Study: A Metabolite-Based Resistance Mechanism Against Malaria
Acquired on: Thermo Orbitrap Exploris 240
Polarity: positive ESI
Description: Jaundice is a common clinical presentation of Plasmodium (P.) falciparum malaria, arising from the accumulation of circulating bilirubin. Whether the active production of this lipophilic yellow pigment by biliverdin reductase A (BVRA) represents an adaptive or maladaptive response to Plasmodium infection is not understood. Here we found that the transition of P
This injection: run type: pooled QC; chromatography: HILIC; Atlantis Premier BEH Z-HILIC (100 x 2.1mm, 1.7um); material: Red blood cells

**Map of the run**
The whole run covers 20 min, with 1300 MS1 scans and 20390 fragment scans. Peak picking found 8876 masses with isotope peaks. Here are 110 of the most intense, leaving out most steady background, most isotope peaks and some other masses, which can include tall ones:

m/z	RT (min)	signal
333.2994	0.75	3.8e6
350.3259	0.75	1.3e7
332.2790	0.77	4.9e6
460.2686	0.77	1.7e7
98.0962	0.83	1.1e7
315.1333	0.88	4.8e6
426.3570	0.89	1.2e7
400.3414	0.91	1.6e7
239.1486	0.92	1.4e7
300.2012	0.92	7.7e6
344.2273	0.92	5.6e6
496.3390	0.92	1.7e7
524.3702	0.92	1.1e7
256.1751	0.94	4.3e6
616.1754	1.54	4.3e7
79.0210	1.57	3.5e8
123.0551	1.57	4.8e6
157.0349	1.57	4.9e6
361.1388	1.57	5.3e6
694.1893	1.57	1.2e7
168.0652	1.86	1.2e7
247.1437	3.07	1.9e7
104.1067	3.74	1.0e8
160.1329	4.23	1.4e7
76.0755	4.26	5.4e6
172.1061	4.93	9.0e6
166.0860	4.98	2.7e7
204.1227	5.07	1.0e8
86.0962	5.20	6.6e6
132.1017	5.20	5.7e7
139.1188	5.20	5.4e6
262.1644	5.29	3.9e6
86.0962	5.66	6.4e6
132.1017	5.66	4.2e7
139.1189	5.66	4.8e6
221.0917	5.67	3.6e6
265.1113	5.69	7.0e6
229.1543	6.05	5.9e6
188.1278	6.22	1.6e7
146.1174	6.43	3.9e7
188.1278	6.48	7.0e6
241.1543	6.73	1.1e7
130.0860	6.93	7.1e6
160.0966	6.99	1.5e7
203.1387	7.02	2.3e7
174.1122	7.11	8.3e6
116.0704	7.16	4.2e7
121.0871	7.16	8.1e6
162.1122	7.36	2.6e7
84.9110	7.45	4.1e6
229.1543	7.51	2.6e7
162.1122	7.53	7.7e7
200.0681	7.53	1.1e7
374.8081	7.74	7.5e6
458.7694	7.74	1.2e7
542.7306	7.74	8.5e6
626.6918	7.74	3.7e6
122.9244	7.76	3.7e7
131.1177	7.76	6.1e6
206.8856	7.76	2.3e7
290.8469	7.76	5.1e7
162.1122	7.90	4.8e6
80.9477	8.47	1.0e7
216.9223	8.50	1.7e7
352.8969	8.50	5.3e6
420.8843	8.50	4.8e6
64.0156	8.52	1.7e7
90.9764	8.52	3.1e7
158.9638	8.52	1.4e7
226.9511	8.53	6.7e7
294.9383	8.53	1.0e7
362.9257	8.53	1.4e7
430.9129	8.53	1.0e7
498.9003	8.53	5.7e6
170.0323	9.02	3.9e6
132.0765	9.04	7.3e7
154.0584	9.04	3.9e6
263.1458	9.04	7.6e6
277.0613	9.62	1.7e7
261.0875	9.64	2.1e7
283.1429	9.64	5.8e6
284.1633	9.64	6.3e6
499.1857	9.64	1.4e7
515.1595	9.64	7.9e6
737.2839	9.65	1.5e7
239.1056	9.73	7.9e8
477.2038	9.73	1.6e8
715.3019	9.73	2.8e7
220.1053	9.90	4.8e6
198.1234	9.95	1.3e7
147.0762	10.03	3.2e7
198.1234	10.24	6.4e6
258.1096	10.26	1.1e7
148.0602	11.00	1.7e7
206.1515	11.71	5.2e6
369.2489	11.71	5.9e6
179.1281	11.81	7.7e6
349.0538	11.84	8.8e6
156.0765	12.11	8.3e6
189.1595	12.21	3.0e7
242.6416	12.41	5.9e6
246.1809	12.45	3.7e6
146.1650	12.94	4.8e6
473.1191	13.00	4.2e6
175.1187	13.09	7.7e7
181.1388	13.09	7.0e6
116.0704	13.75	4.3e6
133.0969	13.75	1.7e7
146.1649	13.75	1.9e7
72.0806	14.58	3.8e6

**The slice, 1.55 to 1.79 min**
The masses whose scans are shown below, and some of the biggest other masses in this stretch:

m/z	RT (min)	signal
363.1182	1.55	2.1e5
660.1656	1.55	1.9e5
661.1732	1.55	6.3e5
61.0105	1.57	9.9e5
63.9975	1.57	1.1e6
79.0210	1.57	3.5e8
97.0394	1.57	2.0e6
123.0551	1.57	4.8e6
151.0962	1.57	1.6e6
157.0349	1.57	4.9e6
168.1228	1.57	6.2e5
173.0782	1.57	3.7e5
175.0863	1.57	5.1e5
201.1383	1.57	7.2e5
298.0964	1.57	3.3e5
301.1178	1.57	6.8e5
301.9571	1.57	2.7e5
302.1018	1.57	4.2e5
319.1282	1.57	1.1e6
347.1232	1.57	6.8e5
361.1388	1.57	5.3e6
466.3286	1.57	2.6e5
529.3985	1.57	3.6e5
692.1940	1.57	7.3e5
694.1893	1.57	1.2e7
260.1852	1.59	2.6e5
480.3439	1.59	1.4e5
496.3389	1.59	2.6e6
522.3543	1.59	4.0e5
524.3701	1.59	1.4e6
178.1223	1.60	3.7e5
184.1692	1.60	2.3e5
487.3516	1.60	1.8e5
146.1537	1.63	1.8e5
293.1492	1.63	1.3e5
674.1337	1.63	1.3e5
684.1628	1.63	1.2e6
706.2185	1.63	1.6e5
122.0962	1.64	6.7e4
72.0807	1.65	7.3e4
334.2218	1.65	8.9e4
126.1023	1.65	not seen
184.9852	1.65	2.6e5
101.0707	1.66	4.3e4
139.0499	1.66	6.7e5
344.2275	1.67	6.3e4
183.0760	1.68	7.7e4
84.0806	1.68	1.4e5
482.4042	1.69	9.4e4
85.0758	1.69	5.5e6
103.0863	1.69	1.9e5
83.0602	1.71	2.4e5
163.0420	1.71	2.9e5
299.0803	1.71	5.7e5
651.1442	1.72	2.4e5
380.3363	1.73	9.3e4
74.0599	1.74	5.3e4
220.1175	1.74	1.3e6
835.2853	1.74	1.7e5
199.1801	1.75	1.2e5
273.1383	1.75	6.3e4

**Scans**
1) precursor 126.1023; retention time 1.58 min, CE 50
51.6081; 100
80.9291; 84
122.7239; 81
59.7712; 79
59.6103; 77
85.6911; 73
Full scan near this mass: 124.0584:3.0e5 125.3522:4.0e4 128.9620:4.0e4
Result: The ion is C6H12N3+. A better scan would help confirm this. Some main peaks are unassigned, so the spectrum may be mixed.

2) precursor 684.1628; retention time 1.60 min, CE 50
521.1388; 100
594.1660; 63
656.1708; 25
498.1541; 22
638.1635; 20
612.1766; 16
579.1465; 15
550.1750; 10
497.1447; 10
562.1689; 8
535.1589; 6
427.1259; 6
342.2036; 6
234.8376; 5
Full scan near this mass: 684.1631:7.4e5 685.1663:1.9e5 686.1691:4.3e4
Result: Formula candidates: C24H35N3O18P+, score 0.10.

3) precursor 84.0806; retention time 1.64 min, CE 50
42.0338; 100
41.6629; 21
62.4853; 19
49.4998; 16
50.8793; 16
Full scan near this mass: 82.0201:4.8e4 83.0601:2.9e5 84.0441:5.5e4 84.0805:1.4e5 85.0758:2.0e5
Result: The ion is C5H10N+. A better scan would help confirm this. (p = 0.98).
Annotated peaks: m/z 42.0338 C2H4N+

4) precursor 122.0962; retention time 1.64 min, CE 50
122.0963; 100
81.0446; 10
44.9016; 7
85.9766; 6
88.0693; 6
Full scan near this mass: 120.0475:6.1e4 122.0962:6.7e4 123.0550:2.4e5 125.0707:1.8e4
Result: Best ion formula, uncertain: C8H12N+.

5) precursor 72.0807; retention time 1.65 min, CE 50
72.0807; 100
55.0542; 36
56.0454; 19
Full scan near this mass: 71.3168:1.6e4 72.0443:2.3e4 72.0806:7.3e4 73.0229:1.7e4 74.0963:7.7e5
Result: The ion is C4H10N+. (p = 1.00).
Annotated peaks: m/z 55.0542 C4H7+ | m/z 72.0807 C4H10N+ precursor

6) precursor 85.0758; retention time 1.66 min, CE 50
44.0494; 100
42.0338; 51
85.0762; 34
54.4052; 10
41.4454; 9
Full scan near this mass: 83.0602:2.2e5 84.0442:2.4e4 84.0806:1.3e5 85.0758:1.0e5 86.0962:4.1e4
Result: The ion is C4H9N2+. (p = 0.98).
Annotated peaks: m/z 42.0338 C2H4N+ | m/z 44.0494 C2H6N+ | m/z 85.0762 C4H9N2+ precursor

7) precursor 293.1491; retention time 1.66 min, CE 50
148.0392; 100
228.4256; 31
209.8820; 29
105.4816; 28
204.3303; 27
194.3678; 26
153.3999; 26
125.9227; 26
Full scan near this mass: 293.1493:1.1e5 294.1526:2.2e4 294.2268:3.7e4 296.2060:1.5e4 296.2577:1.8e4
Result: Best ion formula, uncertain: C15H21N2O4+. Some main peaks are unassigned, so the spectrum may be mixed.

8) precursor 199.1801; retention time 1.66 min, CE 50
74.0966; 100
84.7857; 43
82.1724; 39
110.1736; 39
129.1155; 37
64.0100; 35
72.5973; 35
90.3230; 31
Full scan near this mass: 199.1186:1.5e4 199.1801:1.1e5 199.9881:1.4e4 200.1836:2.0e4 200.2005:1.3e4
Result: Best ion formula, uncertain: C11H23N2O+. Some main peaks are unassigned, so the spectrum may be mixed.

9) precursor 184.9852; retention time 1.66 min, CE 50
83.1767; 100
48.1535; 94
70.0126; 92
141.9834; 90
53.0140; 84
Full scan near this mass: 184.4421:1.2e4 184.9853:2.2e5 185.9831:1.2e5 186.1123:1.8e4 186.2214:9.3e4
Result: Reads as inorganic or metal-containing ion. A better scan would help confirm this. (p = 0.78)

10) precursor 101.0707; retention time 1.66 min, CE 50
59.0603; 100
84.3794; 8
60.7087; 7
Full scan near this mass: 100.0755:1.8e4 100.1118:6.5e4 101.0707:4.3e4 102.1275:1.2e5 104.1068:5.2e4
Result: The ion is C4H9N2O+. A better scan would help confirm this. (p = 0.96).
Annotated peaks: m/z 59.0603 C2H7N2+

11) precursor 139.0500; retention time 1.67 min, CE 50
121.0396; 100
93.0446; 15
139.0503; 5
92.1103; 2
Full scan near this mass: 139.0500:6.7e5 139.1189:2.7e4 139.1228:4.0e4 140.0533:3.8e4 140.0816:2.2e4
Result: C6H7N2O2+; most likely C6H6N2O2 as [M+H]+. No structure assigned. (p = 0.89).
Ranked candidates for C6H6N2O2 [M+H]+: 35% Nicoxamat, O=C(NO)c1cccnc1 | 11% Urocanic acid, O=C(O)C=Cc1cnc[nH]1 | 3% O=C(CO)c1cnccn1 (in silico) | 51% other
Annotated peaks: m/z 93.0446 C5H5N2+ | m/z 121.0396 C6H5N2O+ | m/z 139.0503 C6H7N2O2+ precursor

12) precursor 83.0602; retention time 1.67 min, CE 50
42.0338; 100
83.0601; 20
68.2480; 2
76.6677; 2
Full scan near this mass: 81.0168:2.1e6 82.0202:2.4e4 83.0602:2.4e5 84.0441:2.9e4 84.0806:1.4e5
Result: The ion is C4H7N2+. A better scan would help confirm this. (p = 0.97).
Annotated peaks: m/z 42.0338 C2H4N+ | m/z 83.0601 C4H7N2+ precursor

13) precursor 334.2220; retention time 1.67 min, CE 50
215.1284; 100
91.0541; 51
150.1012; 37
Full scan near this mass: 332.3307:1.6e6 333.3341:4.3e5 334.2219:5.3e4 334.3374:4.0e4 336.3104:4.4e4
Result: Best ion formula, uncertain: C16H32NO6+. Another ion of the same compound would help confirm this. (p = 0.83).
Annotated peaks: m/z 91.0541 C7H7+ | m/z 215.1284 C11H19O4+

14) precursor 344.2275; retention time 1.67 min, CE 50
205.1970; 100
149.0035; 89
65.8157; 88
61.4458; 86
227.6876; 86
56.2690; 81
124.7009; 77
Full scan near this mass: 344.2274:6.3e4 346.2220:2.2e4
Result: Best ion formula, uncertain: C14H34NO8+. A better scan would help confirm this. Some main peaks are unassigned, so the spectrum may be mixed.

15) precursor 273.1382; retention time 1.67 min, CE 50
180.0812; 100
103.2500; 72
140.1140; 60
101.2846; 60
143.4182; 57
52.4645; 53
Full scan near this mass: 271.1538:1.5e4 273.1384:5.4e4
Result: The ion is C19H17N2+. A better scan would help confirm this. Some main peaks are unassigned, so the spectrum may be mixed.

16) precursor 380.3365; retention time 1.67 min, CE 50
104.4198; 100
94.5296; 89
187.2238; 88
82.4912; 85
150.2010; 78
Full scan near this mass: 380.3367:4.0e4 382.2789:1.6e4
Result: Best ion formula, uncertain: C20H46NO5+. A better scan would help confirm this. Some main peaks are unassigned, so the spectrum may be mixed.

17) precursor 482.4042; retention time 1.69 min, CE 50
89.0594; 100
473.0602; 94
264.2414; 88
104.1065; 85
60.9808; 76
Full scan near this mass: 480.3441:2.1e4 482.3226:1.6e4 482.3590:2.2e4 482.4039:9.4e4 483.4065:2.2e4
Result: Best ion formula, uncertain: C25H56NO7+. A better scan would help confirm this. Some main peaks are unassigned, so the spectrum may be mixed.

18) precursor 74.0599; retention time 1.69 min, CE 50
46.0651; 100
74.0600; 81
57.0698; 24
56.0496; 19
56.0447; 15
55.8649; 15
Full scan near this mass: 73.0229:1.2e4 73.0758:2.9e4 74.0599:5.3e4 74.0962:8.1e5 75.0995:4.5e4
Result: C3H8NO+; most likely C3H7NO as [M+H]+. No structure assigned. (p = 0.97) The spectrum may be mixed.
Ranked candidates for C3H7NO [M+H]+: 49% Dimethylformamide, CN(C)C=O | 11% N-Methylacetamide, CNC(C)=O | 40% other
Annotated peaks: m/z 46.0651 C2H8N+ | m/z 56.0496 C3H6N+ | m/z 74.0600 C3H8NO+ precursor

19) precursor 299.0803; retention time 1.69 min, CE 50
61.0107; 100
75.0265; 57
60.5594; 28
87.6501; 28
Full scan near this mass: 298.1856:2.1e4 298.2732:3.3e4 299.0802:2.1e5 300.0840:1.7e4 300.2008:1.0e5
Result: The ion is C11H15N4O4S+. (p = 0.98).
Annotated peaks: m/z 61.0107 C2H5S+ | m/z 75.0265 C3H7S+

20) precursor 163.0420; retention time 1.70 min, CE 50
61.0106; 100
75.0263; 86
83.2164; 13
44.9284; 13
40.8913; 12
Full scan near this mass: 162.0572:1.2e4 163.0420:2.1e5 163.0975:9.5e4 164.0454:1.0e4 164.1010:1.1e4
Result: C6H11O3S+; most likely C6H10O3S as [M+H]+. No structure assigned. (p = 0.83).
Ranked candidates for C6H10O3S [M+H]+: 33% CSC(=O)C(C)OC(C)=O | 67% other
Annotated peaks: m/z 61.0106 C2H5S+ | m/z 75.0263 C3H7S+

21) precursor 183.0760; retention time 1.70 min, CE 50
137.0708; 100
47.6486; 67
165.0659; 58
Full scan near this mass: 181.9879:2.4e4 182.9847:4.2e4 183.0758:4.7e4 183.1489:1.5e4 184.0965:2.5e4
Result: C8H11N2O3+; most likely C8H10N2O3 as [M+H]+. No structure assigned. (p = 0.93) The spectrum may be mixed.
Annotated peaks: m/z 137.0708 C7H9N2O+ | m/z 165.0659 C8H9N2O2+

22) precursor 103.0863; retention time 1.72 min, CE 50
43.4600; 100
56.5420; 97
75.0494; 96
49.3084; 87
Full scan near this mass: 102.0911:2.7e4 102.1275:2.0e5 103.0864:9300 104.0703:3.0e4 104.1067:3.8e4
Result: Best ion formula, uncertain: C4H11N2O+. Another ion of the same compound would help confirm this. Some main peaks are unassigned, so the spectrum may be mixed.

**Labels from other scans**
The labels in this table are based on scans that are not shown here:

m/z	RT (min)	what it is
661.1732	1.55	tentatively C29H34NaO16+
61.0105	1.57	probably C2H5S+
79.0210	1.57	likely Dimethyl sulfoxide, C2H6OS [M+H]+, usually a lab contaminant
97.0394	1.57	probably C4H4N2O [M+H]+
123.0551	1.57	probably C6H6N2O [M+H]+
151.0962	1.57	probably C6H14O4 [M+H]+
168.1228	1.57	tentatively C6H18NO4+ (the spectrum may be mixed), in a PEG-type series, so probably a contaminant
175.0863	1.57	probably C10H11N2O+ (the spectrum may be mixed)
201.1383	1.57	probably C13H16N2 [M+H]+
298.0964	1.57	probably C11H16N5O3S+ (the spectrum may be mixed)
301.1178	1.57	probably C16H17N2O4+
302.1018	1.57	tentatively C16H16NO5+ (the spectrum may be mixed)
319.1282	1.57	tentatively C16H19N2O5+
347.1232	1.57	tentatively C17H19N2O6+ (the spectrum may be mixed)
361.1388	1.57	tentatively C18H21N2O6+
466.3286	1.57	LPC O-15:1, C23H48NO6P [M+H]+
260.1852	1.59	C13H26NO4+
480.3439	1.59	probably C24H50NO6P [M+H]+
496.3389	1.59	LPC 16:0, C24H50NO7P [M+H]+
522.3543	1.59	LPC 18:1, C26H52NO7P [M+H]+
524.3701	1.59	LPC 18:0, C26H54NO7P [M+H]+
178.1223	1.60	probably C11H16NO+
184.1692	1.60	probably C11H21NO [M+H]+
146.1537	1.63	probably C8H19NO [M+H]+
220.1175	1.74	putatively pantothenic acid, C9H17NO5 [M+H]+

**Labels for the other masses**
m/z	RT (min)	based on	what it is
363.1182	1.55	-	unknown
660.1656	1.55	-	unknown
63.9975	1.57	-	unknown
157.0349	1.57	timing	probably [2M+H]+ of the molecule that gives 79.0210 (likely Dimethyl sulfoxide), usually a lab contaminant
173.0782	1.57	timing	probably [M+Na]+ of the molecule that gives 151.0962 (C6H14O4)
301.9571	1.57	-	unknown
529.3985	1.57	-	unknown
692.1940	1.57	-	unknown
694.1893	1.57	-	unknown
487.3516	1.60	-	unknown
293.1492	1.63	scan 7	tentatively C15H21N2O4+ (the spectrum may be mixed)
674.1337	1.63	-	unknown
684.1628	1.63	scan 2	unknown
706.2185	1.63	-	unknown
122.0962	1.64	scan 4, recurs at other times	tentatively C8H12N+ (perhaps background, or a peak's tail)
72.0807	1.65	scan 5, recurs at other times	C4H10N+ (perhaps background, or a peak's tail)
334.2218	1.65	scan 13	tentatively C16H32NO6+
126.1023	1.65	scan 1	probably C6H12N3+ (the spectrum may be mixed) (not in the survey scan, so doubtful)
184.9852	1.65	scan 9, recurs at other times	probably an inorganic or metal-containing ion (perhaps background, or a peak's tail)
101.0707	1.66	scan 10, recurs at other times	probably C4H9N2O+ (perhaps background, or a peak's tail)
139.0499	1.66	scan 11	probably C6H6N2O2 [M+H]+
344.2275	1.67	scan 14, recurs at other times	tentatively C14H34NO8+ (the spectrum may be mixed) (perhaps background, or a peak's tail)
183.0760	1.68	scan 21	probably C8H10N2O3 [M+H]+ (the spectrum may be mixed)
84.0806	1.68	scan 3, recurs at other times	probably C5H10N+ (perhaps background, or a peak's tail)
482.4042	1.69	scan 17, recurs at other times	tentatively C25H56NO7+ (the spectrum may be mixed) (perhaps background, or a peak's tail)
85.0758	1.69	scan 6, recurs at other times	C4H9N2+ (perhaps background, or a peak's tail)
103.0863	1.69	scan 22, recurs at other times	tentatively C4H11N2O+ (the spectrum may be mixed) (perhaps background, or a peak's tail)
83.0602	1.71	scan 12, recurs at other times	probably C4H7N2+ (perhaps background, or a peak's tail)
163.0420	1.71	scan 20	probably C6H10O3S [M+H]+
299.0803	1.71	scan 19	C11H15N4O4S+
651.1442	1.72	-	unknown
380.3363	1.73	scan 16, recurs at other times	tentatively C20H46NO5+ (the spectrum may be mixed) (perhaps background, or a peak's tail)
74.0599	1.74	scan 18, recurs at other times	probably C3H7NO [M+H]+ (the spectrum may be mixed) (perhaps background, or a peak's tail)
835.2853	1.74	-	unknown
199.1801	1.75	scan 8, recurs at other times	tentatively C11H23N2O+ (the spectrum may be mixed) (perhaps background, or a peak's tail)
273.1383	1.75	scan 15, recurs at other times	probably C19H17N2+ (the spectrum may be mixed) (perhaps background, or a peak's tail)

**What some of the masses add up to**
- At 1.57 min, 2 masses probably come from one molecule, likely Dimethyl sulfoxide (C2H6OS), usually a lab contaminant: 79.0210 [M+H]+ and 157.0349 [2M+H]+.
- At 1.57 min, 2 masses probably come from one molecule, C6H14O4: 151.0962 [M+H]+ and 173.0782 [M+Na]+.